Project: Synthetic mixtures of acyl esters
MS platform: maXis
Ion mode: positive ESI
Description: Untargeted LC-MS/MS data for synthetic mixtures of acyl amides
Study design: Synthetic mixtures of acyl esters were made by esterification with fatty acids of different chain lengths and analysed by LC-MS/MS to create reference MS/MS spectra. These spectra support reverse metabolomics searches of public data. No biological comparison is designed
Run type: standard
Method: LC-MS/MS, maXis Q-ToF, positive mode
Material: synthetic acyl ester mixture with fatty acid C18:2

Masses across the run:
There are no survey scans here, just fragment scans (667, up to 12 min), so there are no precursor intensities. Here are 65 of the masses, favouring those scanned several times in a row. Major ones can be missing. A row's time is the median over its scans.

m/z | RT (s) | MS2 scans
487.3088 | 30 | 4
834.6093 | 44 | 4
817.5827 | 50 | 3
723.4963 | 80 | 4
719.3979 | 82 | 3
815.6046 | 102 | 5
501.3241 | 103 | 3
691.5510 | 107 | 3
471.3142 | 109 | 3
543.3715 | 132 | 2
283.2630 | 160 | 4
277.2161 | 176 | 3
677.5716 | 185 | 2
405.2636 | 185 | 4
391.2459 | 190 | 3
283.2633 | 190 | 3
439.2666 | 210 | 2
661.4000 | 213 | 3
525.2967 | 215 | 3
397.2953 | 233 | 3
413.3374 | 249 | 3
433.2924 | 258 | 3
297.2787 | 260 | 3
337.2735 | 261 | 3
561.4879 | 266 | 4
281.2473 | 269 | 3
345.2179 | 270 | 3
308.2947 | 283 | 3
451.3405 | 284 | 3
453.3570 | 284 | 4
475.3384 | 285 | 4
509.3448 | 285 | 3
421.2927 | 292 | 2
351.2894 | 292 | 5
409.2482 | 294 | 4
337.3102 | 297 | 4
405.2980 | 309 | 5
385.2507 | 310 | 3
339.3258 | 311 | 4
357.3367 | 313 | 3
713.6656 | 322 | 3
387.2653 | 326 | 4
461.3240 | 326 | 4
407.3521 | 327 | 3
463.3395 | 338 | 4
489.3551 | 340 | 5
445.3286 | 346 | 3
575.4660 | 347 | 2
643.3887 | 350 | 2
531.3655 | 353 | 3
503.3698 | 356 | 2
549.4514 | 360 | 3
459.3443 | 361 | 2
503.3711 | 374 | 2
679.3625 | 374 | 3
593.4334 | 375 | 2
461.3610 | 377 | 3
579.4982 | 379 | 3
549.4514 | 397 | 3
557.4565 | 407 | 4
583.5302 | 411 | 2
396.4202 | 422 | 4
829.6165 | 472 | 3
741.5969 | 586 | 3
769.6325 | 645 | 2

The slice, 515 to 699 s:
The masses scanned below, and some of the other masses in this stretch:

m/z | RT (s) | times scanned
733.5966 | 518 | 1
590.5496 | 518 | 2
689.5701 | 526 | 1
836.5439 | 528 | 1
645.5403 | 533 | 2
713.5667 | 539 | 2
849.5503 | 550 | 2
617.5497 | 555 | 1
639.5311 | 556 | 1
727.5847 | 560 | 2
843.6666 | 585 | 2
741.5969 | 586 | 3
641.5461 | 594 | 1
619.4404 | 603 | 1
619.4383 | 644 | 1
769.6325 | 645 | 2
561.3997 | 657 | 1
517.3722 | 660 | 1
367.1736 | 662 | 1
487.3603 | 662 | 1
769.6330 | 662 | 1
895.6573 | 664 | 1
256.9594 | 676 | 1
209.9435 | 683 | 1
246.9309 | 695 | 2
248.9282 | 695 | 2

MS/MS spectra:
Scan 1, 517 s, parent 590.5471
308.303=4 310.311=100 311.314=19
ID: Likely the lipid Cer 38:2;O3 (C38H73NO4, [M+H-H2O]+).
Peak assignments:
310.311 = C20H40NO+

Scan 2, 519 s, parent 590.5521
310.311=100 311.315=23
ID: Tentative composition C38H72NO3+. Likely class: Sphingolipids.
Peak assignments:
310.311 = C20H40NO+

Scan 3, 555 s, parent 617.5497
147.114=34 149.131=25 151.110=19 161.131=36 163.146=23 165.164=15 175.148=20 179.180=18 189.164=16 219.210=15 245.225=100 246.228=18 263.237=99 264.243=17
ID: Ion formula C40H73O4+; adduct and structure open.

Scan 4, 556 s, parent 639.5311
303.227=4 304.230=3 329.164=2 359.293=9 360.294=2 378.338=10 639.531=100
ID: Ion formula C40H72NaO4+; adduct and structure open. Another ion of the same compound would help confirm this.

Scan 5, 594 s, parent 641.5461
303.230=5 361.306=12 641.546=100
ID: Tentative composition C40H74NaO4+. Another ion of the same compound would help confirm this.
Peak assignments:
303.230 = C18H32NaO2+
361.306 = C22H42NaO2+
641.546 = C40H74NaO4+ (precursor)

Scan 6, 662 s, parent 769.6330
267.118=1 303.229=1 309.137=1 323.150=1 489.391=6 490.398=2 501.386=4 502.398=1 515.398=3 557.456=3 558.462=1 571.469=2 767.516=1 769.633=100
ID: Tentative composition C49H85O6+.
Peak assignments:
323.150 = C17H23O6+
489.391 = C31H53O4+
557.456 = C36H61O4+
558.462 = C36H62O4+•
571.469 = C37H63O4+
769.633 = C49H85O6+ (precursor)

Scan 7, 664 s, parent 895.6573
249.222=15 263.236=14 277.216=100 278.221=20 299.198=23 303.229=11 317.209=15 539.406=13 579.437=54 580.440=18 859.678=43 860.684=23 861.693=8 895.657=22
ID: Losses from the precursor: HCl to 859.678. No formula scored well. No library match.

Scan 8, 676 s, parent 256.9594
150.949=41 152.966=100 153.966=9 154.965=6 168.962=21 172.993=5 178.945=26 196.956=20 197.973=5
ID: Likely inorganic or metal-containing ion.

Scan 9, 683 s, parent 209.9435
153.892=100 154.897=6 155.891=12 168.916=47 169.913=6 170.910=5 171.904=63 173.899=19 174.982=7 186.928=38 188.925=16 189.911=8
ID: Likely inorganic or metal-containing ion.

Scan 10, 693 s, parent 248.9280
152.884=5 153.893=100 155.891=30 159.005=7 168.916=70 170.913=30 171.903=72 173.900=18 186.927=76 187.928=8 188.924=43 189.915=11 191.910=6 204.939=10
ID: Likely inorganic or metal-containing ion.

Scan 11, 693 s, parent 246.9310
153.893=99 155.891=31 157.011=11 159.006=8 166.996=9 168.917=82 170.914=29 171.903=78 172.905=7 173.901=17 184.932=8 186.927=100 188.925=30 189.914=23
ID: Likely inorganic or metal-containing ion.

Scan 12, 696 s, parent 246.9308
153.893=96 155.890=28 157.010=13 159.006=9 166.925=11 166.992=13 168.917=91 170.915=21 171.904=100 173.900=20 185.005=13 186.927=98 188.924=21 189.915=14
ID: Likely inorganic or metal-containing ion.

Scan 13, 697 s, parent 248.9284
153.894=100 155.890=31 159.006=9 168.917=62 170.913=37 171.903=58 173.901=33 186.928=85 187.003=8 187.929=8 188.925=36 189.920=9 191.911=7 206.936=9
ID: Likely inorganic or metal-containing ion.

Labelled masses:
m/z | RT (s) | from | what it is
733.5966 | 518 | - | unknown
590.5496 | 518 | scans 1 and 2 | likely Cer 38:2;O3, C38H73NO4 [M+H-H2O]+
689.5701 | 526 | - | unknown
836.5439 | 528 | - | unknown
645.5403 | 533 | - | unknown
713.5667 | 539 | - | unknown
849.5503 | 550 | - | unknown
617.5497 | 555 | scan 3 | probably C40H73O4+
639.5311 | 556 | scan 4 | probably C40H72NaO4+
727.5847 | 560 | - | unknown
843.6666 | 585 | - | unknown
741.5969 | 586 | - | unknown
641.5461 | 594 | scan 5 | tentatively C40H74NaO4+
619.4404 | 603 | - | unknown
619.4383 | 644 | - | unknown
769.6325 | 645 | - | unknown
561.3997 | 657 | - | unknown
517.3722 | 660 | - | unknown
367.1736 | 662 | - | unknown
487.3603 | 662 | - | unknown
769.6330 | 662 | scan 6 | tentatively C49H85O6+
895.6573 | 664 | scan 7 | unknown
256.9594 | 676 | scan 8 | probably an inorganic or metal-containing ion
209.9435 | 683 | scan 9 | probably an inorganic or metal-containing ion
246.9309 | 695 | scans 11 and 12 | probably an inorganic or metal-containing ion
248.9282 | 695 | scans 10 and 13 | probably an inorganic or metal-containing ion